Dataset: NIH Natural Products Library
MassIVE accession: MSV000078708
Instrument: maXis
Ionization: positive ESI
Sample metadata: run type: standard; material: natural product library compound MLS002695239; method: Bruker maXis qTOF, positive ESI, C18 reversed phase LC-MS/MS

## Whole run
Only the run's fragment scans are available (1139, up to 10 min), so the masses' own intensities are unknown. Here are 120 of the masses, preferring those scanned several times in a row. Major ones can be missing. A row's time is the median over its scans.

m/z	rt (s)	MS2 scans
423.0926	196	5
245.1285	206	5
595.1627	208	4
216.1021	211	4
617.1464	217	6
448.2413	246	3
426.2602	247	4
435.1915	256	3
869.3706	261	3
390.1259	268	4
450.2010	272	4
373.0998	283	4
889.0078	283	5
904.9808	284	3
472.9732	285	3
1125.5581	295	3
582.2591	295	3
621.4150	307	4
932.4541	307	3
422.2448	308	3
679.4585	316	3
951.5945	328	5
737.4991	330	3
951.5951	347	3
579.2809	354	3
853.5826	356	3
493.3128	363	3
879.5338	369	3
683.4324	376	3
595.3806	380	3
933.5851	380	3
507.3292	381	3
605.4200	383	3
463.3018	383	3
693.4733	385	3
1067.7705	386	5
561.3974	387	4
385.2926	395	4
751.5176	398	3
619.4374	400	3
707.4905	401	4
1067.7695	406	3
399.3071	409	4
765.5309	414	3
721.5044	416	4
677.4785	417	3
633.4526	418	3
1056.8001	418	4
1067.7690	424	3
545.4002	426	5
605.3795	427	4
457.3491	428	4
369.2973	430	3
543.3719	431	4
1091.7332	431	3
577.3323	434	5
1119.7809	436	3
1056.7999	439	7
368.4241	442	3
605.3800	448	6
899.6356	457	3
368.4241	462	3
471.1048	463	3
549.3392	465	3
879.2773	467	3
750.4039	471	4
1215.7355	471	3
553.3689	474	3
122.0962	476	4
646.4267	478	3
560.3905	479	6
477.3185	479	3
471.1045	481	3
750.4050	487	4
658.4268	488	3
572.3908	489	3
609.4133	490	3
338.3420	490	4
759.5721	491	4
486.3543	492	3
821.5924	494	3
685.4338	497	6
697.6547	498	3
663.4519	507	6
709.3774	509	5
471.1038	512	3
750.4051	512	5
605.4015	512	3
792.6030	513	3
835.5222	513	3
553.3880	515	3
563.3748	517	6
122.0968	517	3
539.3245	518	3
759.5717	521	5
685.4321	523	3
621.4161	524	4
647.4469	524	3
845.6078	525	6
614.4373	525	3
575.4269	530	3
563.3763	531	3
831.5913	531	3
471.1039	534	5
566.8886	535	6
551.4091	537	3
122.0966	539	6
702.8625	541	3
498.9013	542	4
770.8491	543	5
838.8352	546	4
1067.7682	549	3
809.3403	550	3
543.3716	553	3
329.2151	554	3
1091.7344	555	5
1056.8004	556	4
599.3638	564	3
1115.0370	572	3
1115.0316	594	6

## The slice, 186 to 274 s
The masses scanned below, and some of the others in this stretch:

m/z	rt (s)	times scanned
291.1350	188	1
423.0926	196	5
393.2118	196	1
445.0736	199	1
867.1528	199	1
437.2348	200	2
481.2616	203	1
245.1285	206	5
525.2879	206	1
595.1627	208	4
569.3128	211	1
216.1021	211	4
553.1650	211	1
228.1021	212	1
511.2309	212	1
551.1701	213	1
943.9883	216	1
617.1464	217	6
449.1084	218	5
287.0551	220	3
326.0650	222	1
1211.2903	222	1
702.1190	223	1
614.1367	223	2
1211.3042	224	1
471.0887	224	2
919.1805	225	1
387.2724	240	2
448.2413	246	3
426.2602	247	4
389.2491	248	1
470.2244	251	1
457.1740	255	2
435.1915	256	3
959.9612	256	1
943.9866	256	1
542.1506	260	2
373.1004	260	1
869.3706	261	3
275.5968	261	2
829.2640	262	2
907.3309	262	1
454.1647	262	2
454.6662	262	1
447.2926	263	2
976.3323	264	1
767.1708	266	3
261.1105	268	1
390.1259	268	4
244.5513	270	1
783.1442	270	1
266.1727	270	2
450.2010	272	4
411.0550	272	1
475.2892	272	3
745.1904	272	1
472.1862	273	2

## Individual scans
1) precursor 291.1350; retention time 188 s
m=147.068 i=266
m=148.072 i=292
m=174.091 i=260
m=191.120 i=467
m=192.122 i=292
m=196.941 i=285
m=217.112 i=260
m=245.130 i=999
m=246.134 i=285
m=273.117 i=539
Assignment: Likely O=C(O)CCC(=O)N1CC2CC(C1)c1cccc(=O)n1C2 (C15H18N2O4, [M+H]+). Estimated probability 0.71.
Peak assignments:
- 174.091 C11H12NO+
- 191.120 C11H15N2O+ from *N1CC2CC(C1)c1cccc(=O)n1C2
- 245.130 C14H17N2O2+ (CH2O2 lost)
Structure candidates for C15H18N2O4 [M+H]+, most likely first:
- O=C(O)CCC(=O)N1CC2CC(C1)c1cccc(=O)n1C2 71%
- other 29%

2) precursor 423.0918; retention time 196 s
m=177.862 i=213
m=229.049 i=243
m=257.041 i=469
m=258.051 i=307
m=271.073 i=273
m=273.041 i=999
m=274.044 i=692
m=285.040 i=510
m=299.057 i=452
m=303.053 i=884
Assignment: Likely Mangiferin, O=c1c2cc(O)c(O)cc2oc2cc(O)c(C3OC(CO)C(O)C(O)C3O)c(O)c12 or a close isomer (C19H18O11, [M+H]+). Estimated probability 0.89.
Peak assignments:
- 229.049 C13H9O4+
- 273.041 C14H9O6+
- 285.040 C15H9O6+
- 299.057 C16H11O6+
- 303.053 C15H11O7+
Structure candidates for C19H18O11 [M+H]+, most likely first:
- Mangiferin, O=c1c2cc(O)c(O)cc2oc2cc(O)c(C3OC(CO)C(O)C(O)C3O)c(O)c12 25%
- O=c1c2c(O)cc(O)cc2oc2cc(O)c(C3OC(CO)C(O)C(O)C3O)c(O)c12 14%
- Isomangiferin, O=c1c2cc(O)c(O)cc2oc2c(C3OC(CO)C(O)C(O)C3O)c(O)cc(O)c12 10%
- O=c1c2cc(O)c(C3OC(CO)C(O)C(O)C3O)c(O)c2oc2c(O)ccc(O)c12 7%
- other 44%

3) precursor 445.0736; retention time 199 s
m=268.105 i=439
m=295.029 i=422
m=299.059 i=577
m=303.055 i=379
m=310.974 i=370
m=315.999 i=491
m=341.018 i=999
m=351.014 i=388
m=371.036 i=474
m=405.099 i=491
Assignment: Elutes with scan 2, and together they fit one molecule, C19H18O11, as [M+H]+ there and [M+Na]+ here. That would make the ion C19H18NaO11+.

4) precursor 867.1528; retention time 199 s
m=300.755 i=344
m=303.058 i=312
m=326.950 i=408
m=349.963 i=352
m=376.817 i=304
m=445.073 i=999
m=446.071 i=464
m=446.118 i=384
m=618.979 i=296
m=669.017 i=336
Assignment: Likely Mangiferin, O=c1c2cc(O)c(O)cc2oc2cc(O)c(C3OC(CO)C(O)C(O)C3O)c(O)c12 or a close isomer (C19H18O11, [2M+Na]+). Another ion of the same compound would help confirm this. Estimated probability 0.79.
Peak assignments:
- 303.058 C8H15O12+

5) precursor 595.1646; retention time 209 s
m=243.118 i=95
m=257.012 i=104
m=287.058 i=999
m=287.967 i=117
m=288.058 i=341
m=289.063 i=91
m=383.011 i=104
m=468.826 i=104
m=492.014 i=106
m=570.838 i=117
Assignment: Composition C27H31O15+; not identified further. Estimated probability 1.00.
Peak assignments:
- 243.118 C19H15+
- 257.012 C6H9O11+
- 287.058 C15H11O6+
- 383.011 C11H11O15+

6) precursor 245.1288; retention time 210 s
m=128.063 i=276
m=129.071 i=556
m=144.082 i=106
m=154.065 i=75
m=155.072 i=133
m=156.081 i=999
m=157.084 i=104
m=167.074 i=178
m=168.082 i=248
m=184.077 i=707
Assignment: [M+H]+ of C14H16N2O2; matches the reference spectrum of COC(=O)C1(C)NCCc2c1[nH]c1ccccc21.
Peak assignments:
- 129.071 C10H9+
- 144.082 C10H10N+
- 154.065 C11H8N+ (C3H9NO2 lost)
- 156.081 C11H10N+ (C3H7NO2 lost)
- 168.082 C12H10N+ (C2H7NO2 lost)
- 184.077 C12H10NO+ (C2H7NO lost)

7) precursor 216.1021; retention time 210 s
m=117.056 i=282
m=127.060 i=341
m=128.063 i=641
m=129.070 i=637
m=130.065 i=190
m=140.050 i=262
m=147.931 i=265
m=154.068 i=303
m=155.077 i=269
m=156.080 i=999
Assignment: C13H14NO2+; most likely C13H13NO2 as [M+H]+. No structure assigned. Estimated probability 0.84.
Peak assignments:
- 129.070 C10H9+ (C3H5NO2 lost)
- 140.050 C10H6N+ (C3H8O2 lost)
- 156.080 C11H10N+ (C2H4O2 lost)

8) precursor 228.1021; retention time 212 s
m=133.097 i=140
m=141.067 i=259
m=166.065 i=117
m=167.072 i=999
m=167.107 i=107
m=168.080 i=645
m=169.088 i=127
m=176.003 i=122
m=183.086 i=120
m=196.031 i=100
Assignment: C14H14NO2+; most likely C14H13NO2 as [M+H]+. No structure assigned. Estimated probability 0.86.
Peak assignments:
- 166.065 C12H8N+ (C2H6O2 lost)
- 168.080 C12H10N+ (C2H4O2 lost)

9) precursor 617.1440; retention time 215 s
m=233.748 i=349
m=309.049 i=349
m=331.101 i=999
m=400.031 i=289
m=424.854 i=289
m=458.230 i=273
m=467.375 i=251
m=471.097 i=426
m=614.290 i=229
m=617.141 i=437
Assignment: Tentatively kaempferol-3-O-rutinoside, CC1OC(OCC2OC(Oc3c(-c4ccc(O)cc4)oc4cc(O)cc(O)c4c3=O)C(O)C(O)C2O)C(O)C(O)C1O or a related isomer (C27H30O15, [M+Na]+). Estimated probability 0.57. Class: Flavonoids.
Peak assignments:
- 309.049 C10H13O11+
- 471.097 C23H19O11+

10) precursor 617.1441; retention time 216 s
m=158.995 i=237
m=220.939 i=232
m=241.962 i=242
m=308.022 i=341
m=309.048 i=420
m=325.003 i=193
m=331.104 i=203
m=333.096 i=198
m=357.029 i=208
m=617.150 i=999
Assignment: Tentatively kaempferol-3-O-rutinoside, CC1OC(OCC2OC(Oc3c(-c4ccc(O)cc4)oc4cc(O)cc(O)c4c3=O)C(O)C(O)C2O)C(O)C(O)C1O or a related isomer (C27H30O15, [M+Na]+).

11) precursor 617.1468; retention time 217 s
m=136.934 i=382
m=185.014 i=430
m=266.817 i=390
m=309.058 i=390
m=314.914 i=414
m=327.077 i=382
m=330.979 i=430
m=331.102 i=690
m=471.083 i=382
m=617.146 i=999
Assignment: Tentatively kaempferol-3-O-rutinoside, CC1OC(OCC2OC(Oc3c(-c4ccc(O)cc4)oc4cc(O)cc(O)c4c3=O)C(O)C(O)C2O)C(O)C(O)C1O or a related isomer (C27H30O15, [M+Na]+). Estimated probability 0.55.
Peak assignments:
- 471.083 C19H19O14+
- 617.146 C27H30NaO15+ (precursor)
Structure candidates for C27H30O15 [M+Na]+, most likely first:
- kaempferol-3-O-rutinoside, CC1OC(OCC2OC(Oc3c(-c4ccc(O)cc4)oc4cc(O)cc(O)c4c3=O)C(O)C(O)C2O)C(O)C(O)C1O 34%
- CC1OC(OCC2OC(Oc3c(-c4ccc(O)c(O)c4)oc4cccc(O)c4c3=O)C(O)C(O)C2O)C(O)C(O)C1O 4%
- kaempfenol-3-rham(4)-gluc, CC1OC(OC2C(CO)OC(Oc3c(-c4ccc(O)cc4)oc4cc(O)cc(O)c4c3=O)C(O)C2O)C(O)C(O)C1O 3%
- Datiscetin-3-O-rutinoside, CC1OC(OCC2OC(Oc3c(-c4ccccc4O)oc4cc(O)cc(O)c4c3=O)C(O)C(O)C2O)C(O)C(O)C1O 3%
- other 56%

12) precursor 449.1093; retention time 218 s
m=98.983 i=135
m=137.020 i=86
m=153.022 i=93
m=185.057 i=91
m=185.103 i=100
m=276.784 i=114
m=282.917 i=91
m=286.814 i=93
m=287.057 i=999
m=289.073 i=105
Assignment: Composition C21H21O11+; not identified further. Estimated probability 0.92. Class: Flavonoids.
Peak assignments:
- 287.057 C15H11O6+
- 289.073 C15H13O6+

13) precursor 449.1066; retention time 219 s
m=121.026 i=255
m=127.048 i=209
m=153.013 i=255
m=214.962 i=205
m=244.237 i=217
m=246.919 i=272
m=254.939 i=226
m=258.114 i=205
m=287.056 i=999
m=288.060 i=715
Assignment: Composition C21H21O11+; not identified further. Much of the strong signal is not assigned to this ion.

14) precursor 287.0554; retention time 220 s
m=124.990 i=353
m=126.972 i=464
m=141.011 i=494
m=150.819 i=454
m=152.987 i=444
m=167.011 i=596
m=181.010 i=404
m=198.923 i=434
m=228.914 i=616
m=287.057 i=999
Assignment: Composition C15H11O6+; not identified further. May be an in-source fragment. Much of the strong signal is not assigned to this ion.

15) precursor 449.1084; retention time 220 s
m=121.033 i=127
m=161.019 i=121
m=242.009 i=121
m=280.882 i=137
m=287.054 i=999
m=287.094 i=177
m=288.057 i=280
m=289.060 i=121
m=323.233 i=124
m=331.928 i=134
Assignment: Composition C21H21O11+; not identified further. Estimated probability 1.00. Class: Flavonoids.
Peak assignments:
- 287.054 C15H11O6+
- 287.094 C16H15O5+

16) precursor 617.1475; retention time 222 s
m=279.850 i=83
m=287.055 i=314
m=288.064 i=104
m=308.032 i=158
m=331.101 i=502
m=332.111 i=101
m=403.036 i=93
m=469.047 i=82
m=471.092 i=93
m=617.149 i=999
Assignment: Composition C27H30NaO15+; not identified further. Estimated probability 0.95. Class: Flavonoids.
Peak assignments:
- 471.092 C21H20NaO11+
- 617.149 C27H30NaO15+ (precursor)
Structure candidates for C27H30O15 [M+Na]+, most likely first:
- kaempferol-3-O-rutinoside, CC1OC(OCC2OC(Oc3c(-c4ccc(O)cc4)oc4cc(O)cc(O)c4c3=O)C(O)C(O)C2O)C(O)C(O)C1O 25%
- CC1OC(OC2C(Oc3c(-c4ccc(O)c(O)c4)oc4cccc(O)c4c3=O)OC(CO)C(O)C2O)C(O)C(O)C1O 8%
- CC1OC(OCC2OC(Oc3c(-c4ccc(O)c(O)c4)oc4cccc(O)c4c3=O)C(O)C(O)C2O)C(O)C(O)C1O 5%
- Kaempferol-7-O-neohesperidoside, CC1OC(OC2C(Oc3c(-c4ccc(O)cc4)oc4cc(O)cc(O)c4c3=O)OC(CO)C(O)C2O)C(O)C(O)C1O 5%
- other 57%

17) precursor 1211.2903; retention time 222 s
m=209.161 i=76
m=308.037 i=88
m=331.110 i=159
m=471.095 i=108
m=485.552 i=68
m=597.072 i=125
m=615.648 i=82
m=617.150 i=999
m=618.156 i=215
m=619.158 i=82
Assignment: Composition C54H60NaO30+; not identified further. Another ion of the same compound would help confirm this. Much of the strong signal is not assigned to this ion.

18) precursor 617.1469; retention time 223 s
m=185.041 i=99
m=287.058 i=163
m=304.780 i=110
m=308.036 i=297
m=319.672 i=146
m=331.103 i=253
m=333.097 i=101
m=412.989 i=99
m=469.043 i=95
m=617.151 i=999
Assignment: Tentatively kaempferol-3-O-rutinoside, CC1OC(OCC2OC(Oc3c(-c4ccc(O)cc4)oc4cc(O)cc(O)c4c3=O)C(O)C(O)C2O)C(O)C(O)C1O or a related isomer (C27H30O15, [M+Na]+). Estimated probability 0.57.
Peak assignments:
- 287.058 C15H11O6+
- 469.043 C20H14NaO12+
- 617.151 C27H30NaO15+ (precursor)

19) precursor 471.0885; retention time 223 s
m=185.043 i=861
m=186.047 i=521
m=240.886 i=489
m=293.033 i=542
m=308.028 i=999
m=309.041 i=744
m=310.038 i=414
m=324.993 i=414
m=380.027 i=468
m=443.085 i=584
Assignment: Composition C21H20NaO11+; not identified further. Estimated probability 0.94.
Peak assignments:
- 293.033 C13H9O8+
Structure candidates for C21H20O11 [M+Na]+, most likely first:
- Kaempferol-3-O-glucoside, O=c1c(OC2OC(CO)C(O)C(O)C2O)c(-c2ccc(O)cc2)oc2cc(O)cc(O)c12 19%
- kaempferol 3-O-glucofuranoside, O=c1c(OC2OC(C(O)CO)C(O)C2O)c(-c2ccc(O)cc2)oc2cc(O)cc(O)c12 6%
- Cyanidin 3-Galactoside, [O-]c1cc(-c2[o+]c3cc(O)cc(O)c3cc2OC2OC(CO)C(O)C(O)C2O)ccc1O 5%
- other 70%

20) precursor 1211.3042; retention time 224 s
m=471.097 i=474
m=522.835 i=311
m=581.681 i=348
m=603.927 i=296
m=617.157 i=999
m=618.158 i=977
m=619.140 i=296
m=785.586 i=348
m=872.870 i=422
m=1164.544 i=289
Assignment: Composition C54H60NaO30+; not identified further. Another ion of the same compound would help confirm this. Much of the strong signal is not assigned to this ion.

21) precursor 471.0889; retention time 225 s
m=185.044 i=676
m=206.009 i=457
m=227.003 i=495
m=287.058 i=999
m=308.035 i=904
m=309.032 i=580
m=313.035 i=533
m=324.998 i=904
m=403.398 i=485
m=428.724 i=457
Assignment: Composition C21H20NaO11+; not identified further.

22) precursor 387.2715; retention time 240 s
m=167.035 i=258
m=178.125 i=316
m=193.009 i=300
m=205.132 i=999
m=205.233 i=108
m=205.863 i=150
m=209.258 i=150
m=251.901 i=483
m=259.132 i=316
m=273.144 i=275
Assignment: Composition C20H36N4NaO2+; not identified further. A better scan would help confirm this. Estimated probability 0.93.
Peak assignments:
- 178.125 C11H16NO+

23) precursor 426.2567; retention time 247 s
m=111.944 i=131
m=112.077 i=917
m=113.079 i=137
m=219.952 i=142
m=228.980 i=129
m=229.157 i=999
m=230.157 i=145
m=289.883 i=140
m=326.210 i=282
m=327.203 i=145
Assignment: Tentative composition C21H36N3O6+. Estimated probability 0.67.
Peak assignments:
- 112.077 C6H10NO+
- 230.157 C15H20NO+
- 326.210 C16H28N3O4+
Structure candidates for C21H35N3O6 [M+H]+, most likely first:
- CC(C)C(NC(=O)C1CCN(C(=O)C2CCCN2C(=O)OC(C)(C)C)CC1)C(=O)O 38%
- other 62%

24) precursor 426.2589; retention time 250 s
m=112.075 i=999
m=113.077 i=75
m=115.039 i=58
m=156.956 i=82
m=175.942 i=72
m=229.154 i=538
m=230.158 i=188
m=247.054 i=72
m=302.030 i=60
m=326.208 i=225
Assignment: Tentative composition C21H36N3O6+. Estimated probability 0.58.
Peak assignments:
- 112.075 C6H10NO+
- 115.039 C5H7O3+
- 229.154 C11H21N2O3+
- 326.208 C16H28N3O4+
Structure candidates for C21H35N3O6 [M+H]+, most likely first:
- CC(C)C(NC(=O)C1CCN(C(=O)C2CCCN2C(=O)OC(C)(C)C)CC1)C(=O)O 38%
- other 62%

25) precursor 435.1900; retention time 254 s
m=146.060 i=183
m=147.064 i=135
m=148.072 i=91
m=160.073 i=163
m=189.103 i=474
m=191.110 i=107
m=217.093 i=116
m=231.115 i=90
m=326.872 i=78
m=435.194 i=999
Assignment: Tentative composition C25H27N2O5+. Estimated probability 0.87.
Peak assignments:
- 146.060 C9H8NO+
- 147.064 C6H11O4+
- 189.103 C11H13N2O+
- 435.194 C25H27N2O5+ (precursor)

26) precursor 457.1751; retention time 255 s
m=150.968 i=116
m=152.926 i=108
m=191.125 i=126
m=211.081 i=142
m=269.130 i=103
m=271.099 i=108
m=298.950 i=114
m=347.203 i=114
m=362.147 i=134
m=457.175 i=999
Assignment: Tentative composition C25H26N2NaO5+. Another ion of the same compound would help confirm this.

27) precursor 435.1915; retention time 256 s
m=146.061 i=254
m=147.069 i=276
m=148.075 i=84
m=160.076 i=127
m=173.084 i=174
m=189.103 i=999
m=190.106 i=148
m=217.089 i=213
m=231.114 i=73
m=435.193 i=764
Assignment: Composition C25H27N2O5+; not identified further. Estimated probability 0.99. Class: Lupin alkaloids.
Peak assignments:
- 146.061 C9H8NO+
- 160.076 C10H10NO+
- 189.103 C11H13N2O+
- 231.114 C13H15N2O2+
- 435.193 C25H27N2O5+ (precursor)

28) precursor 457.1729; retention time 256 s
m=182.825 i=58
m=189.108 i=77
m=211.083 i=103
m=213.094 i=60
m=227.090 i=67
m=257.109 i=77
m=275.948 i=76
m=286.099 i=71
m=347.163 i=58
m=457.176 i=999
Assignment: Composition C25H26N2NaO5+; not identified further. Another ion of the same compound would help confirm this.

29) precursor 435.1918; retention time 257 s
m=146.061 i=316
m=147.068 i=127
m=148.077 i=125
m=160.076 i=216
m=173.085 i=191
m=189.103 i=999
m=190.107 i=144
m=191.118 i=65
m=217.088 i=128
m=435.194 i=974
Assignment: Composition C25H27N2O5+; not identified further. Estimated probability 0.99.
Peak assignments:
- 146.061 C9H8NO+
- 148.077 C9H10NO+
- 160.076 C10H10NO+
- 189.103 C11H13N2O+
- 191.118 C11H15N2O+
- 217.088 C13H13O3+
- 435.194 C25H27N2O5+ (precursor)

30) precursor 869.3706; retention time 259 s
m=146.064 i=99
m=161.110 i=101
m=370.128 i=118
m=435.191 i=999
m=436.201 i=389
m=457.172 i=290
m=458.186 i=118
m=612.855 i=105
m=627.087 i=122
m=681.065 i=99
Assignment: C50H53N4O10+; most likely C25H26N2O5 as [2M+H]+. No structure assigned. Another ion of the same compound would help confirm this. Estimated probability 0.71.

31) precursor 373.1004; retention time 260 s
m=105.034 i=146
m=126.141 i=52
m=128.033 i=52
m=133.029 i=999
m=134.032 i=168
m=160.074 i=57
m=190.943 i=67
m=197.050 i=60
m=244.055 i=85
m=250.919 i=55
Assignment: [M+H]+ of C19H14F2N2O4; best candidate, uncertain: O=C1OC(N2C(=O)CCC2C(=O)Nc2ccc(F)c(F)c2)c2ccccc21. Estimated probability 0.56.
Peak assignments:
- 128.033 C6H4F2N+
Structure candidates for C19H14F2N2O4 [M+H]+, most likely first:
- O=C1OC(N2C(=O)CCC2C(=O)Nc2ccc(F)c(F)c2)c2ccccc21 56%
- O=C1OC(N2C(=O)CCC2C(=O)Nc2ccc(F)cc2F)c2ccccc21 27%
- other 17%

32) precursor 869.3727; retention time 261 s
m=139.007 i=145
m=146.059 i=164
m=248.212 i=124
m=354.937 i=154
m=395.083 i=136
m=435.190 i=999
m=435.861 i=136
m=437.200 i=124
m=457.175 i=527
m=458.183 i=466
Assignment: C50H53N4O10+; most likely C25H26N2O5 as [2M+H]+. No structure assigned. Another ion of the same compound would help confirm this. Estimated probability 0.74.
Peak assignments:
- 248.212 C15H26N3+

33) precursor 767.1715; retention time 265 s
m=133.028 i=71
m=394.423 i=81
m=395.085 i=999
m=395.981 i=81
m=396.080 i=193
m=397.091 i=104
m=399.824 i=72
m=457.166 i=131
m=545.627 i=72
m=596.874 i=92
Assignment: Likely O=C1OC(N2C(=O)CCC2C(=O)Nc2ccc(F)c(F)c2)c2ccccc21 or a close isomer (C19H14F2N2O4, [2M+Na]+). Another ion of the same compound would help confirm this. Estimated probability 0.71.

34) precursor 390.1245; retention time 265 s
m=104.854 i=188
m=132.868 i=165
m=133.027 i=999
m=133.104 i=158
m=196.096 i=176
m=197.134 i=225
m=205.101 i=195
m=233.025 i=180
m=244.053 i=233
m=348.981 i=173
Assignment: Elutes with scan 33, and the two masses fit one molecule, C19H14F2N2O4, as [2M+Na]+ there and [M+NH4]+ here. Likely O=C1OC(N2C(=O)CCC2C(=O)Nc2ccc(F)c(F)c2)c2ccccc21 or a close isomer (C19H14F2N2O4, [M+NH4]+). A better scan would help confirm this. Estimated probability 0.74.
Peak assignments:
- 233.025 C12H6FO4+
Structure candidates for C19H14F2N2O4 [M+NH4]+, most likely first:
- O=C1OC(N2C(=O)CCC2C(=O)Nc2ccc(F)c(F)c2)c2ccccc21 27%
- O=C1OC(N2C(=O)CCC2C(=O)Nc2ccc(F)cc2F)c2ccccc21 5%
- other 68%

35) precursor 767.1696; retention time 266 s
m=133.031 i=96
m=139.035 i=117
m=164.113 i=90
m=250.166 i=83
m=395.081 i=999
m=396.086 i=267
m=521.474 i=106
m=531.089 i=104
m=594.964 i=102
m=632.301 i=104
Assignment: Likely O=C1OC(N2C(=O)CCC2C(=O)Nc2ccc(F)c(F)c2)c2ccccc21 or a close isomer (C19H14F2N2O4, [2M+Na]+). Another ion of the same compound would help confirm this. Estimated probability 0.74.

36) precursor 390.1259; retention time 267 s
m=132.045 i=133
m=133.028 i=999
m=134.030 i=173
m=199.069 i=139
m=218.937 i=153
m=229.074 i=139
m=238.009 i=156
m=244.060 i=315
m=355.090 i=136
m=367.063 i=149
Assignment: Elutes with scan 33, and the two masses fit one molecule, C19H14F2N2O4, as [2M+Na]+ there and [M+NH4]+ here. Likely O=C1OC(N2C(=O)CCC2C(=O)Nc2ccc(F)c(F)c2)c2ccccc21 or a close isomer (C19H14F2N2O4, [M+NH4]+). Estimated probability 0.79.
Peak assignments:
- 133.028 C8H5O2+
- 355.090 C19H13F2N2O3+ (H2O + NH3 lost)
Structure candidates for C19H14F2N2O4 [M+NH4]+, most likely first:
- O=C1OC(N2C(=O)CCC2C(=O)Nc2ccc(F)c(F)c2)c2ccccc21 38%
- O=C1OC(N2C(=O)CCC2C(=O)Nc2ccc(F)cc2F)c2ccccc21 7%
- other 55%

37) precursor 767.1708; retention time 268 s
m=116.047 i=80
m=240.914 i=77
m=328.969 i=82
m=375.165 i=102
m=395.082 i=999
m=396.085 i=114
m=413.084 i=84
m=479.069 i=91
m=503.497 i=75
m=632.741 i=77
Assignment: Likely O=C1OC(N2C(=O)CCC2C(=O)Nc2ccc(F)c(F)c2)c2ccccc21 or a close isomer (C19H14F2N2O4, [2M+Na]+). Another ion of the same compound would help confirm this. Estimated probability 0.73.

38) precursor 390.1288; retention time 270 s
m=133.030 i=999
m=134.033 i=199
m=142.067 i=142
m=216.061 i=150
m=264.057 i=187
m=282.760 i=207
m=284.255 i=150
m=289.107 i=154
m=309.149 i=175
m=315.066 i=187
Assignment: Appears at about the same time as scan 33, and the two masses fit one molecule, C19H14F2N2O4, as [2M+Na]+ there and [M+NH4]+ here. Tentatively O=C1OC(N2C(=O)CCC2C(=O)Nc2ccc(F)c(F)c2)c2ccccc21 or a related isomer (C19H14F2N2O4, [M+NH4]+). Estimated probability 0.53.
Peak assignments:
- 216.061 C13H8F2N+
- 264.057 C12H8F2N3O2+
Structure candidates for C19H14F2N2O4 [M+NH4]+, most likely first:
- O=C1OC(N2C(=O)CCC2C(=O)Nc2ccc(F)c(F)c2)c2ccccc21 38%
- other 62%

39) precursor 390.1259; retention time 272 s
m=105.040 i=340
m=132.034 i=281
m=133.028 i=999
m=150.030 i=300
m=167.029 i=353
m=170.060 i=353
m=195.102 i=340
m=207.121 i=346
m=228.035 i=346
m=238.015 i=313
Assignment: Comes out with scan 33, and together they fit one molecule, C19H14F2N2O4, as [2M+Na]+ there and [M+NH4]+ here. Likely O=C1OC(N2C(=O)CCC2C(=O)Nc2ccc(F)c(F)c2)c2ccccc21 or a close isomer (C19H14F2N2O4, [M+NH4]+). A better scan would help confirm this. Estimated probability 0.73.
Peak assignments:
- 133.028 C8H5O2+
Structure candidates for C19H14F2N2O4 [M+NH4]+, most likely first:
- O=C1OC(N2C(=O)CCC2C(=O)Nc2ccc(F)c(F)c2)c2ccccc21 27%
- O=C1OC(N2C(=O)CCC2C(=O)Nc2ccc(F)cc2F)c2ccccc21 5%
- other 68%

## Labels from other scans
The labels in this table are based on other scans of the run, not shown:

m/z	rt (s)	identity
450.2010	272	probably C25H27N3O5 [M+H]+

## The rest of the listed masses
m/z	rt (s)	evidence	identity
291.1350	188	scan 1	likely O=C(O)CCC(=O)N1CC2CC(C1)c1cccc(=O)n1C2, C15H18N2O4 [M+H]+
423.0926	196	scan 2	likely Mangiferin or an isomer, C19H18O11 [M+H]+
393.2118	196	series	probably a PEG-type polymer or detergent, in a series 44.026 Da apart in neutral mass
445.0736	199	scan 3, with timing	probably [M+Na]+ of the molecule that gives 423.0926 (likely Mangiferin or an isomer)
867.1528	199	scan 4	likely Mangiferin or an isomer, C19H18O11 [2M+Na]+
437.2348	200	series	probably a PEG-type polymer or detergent, in a series 44.026 Da apart in neutral mass
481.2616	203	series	probably a PEG-type polymer or detergent, in a series 44.026 Da apart in neutral mass
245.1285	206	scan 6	putatively COC(=O)C1(C)NCCc2c1[nH]c1ccccc21, C14H16N2O2 [M+H]+
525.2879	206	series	probably a PEG-type polymer or detergent, in a series 44.026 Da apart in neutral mass
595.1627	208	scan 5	C27H31O15+
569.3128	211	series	probably a PEG-type polymer or detergent, in a series 44.026 Da apart in neutral mass
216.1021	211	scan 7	probably C13H13NO2 [M+H]+
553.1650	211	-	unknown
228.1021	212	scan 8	probably C14H13NO2 [M+H]+
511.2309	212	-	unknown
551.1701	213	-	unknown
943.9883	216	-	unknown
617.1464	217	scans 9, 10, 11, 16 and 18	tentatively kaempferol-3-O-rutinoside or an isomer, C27H30O15 [M+Na]+
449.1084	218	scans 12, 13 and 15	C21H21O11+
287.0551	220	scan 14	probably C15H11O6+ (the spectrum may be mixed)
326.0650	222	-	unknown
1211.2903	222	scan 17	probably C54H60NaO30+ (the spectrum may be mixed)
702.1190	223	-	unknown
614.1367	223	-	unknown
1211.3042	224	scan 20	probably C54H60NaO30+ (the spectrum may be mixed)
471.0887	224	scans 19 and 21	C21H20NaO11+
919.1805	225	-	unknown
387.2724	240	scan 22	probably C20H36N4NaO2+
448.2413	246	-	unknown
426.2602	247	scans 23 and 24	tentatively C21H36N3O6+
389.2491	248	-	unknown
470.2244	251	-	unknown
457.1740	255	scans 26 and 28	tentatively C25H26N2NaO5+
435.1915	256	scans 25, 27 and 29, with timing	probably [M+H]+ of the molecule that gives 869.3706 (C25H26N2O5)
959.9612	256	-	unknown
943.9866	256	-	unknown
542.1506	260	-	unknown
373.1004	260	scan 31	tentatively O=C1OC(N2C(=O)CCC2C(=O)Nc2ccc(F)c(F)c2)c2ccccc21, C19H14F2N2O4 [M+H]+
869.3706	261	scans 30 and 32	probably C25H26N2O5 [2M+H]+
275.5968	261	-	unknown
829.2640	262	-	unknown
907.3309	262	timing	probably [2M+K]+ of the molecule that gives 869.3706 (C25H26N2O5)
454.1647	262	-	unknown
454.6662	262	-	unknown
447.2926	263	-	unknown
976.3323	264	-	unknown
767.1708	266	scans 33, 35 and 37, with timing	probably [2M+Na]+ of the molecule that gives 390.1259 (C19H14F2N2O4)
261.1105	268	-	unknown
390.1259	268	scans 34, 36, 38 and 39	likely O=C1OC(N2C(=O)CCC2C(=O)Nc2ccc(F)c(F)c2)c2ccccc21 or an isomer, C19H14F2N2O4 [M+NH4]+
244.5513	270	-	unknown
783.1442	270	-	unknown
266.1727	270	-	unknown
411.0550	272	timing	probably [M+K]+ of the molecule that gives 390.1259 (C19H14F2N2O4)
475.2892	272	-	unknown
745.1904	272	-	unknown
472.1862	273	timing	probably [M+Na]+ of the molecule that gives 450.2010 (C25H27N3O5)

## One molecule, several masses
- At 196 s, 2 masses probably come from one molecule, likely Mangiferin or an isomer (C19H18O11): 423.0926 [M+H]+ and 445.0736 [M+Na]+.
- At 261 s, 3 masses probably come from one molecule, C25H26N2O5: 869.3706 [2M+H]+, 435.1915 [M+H]+ and 907.3309 [2M+K]+.
- At 268 s, 3 masses probably come from one molecule, likely O=C1OC(N2C(=O)CCC2C(=O)Nc2ccc(F)c(F)c2)c2ccccc21 or an isomer (C19H14F2N2O4): 390.1259 [M+NH4]+, 411.0550 [M+K]+ and 767.1708 [2M+Na]+.
- At 272 s, 2 masses probably come from one molecule, C25H27N3O5: 450.2010 [M+H]+ and 472.1862 [M+Na]+.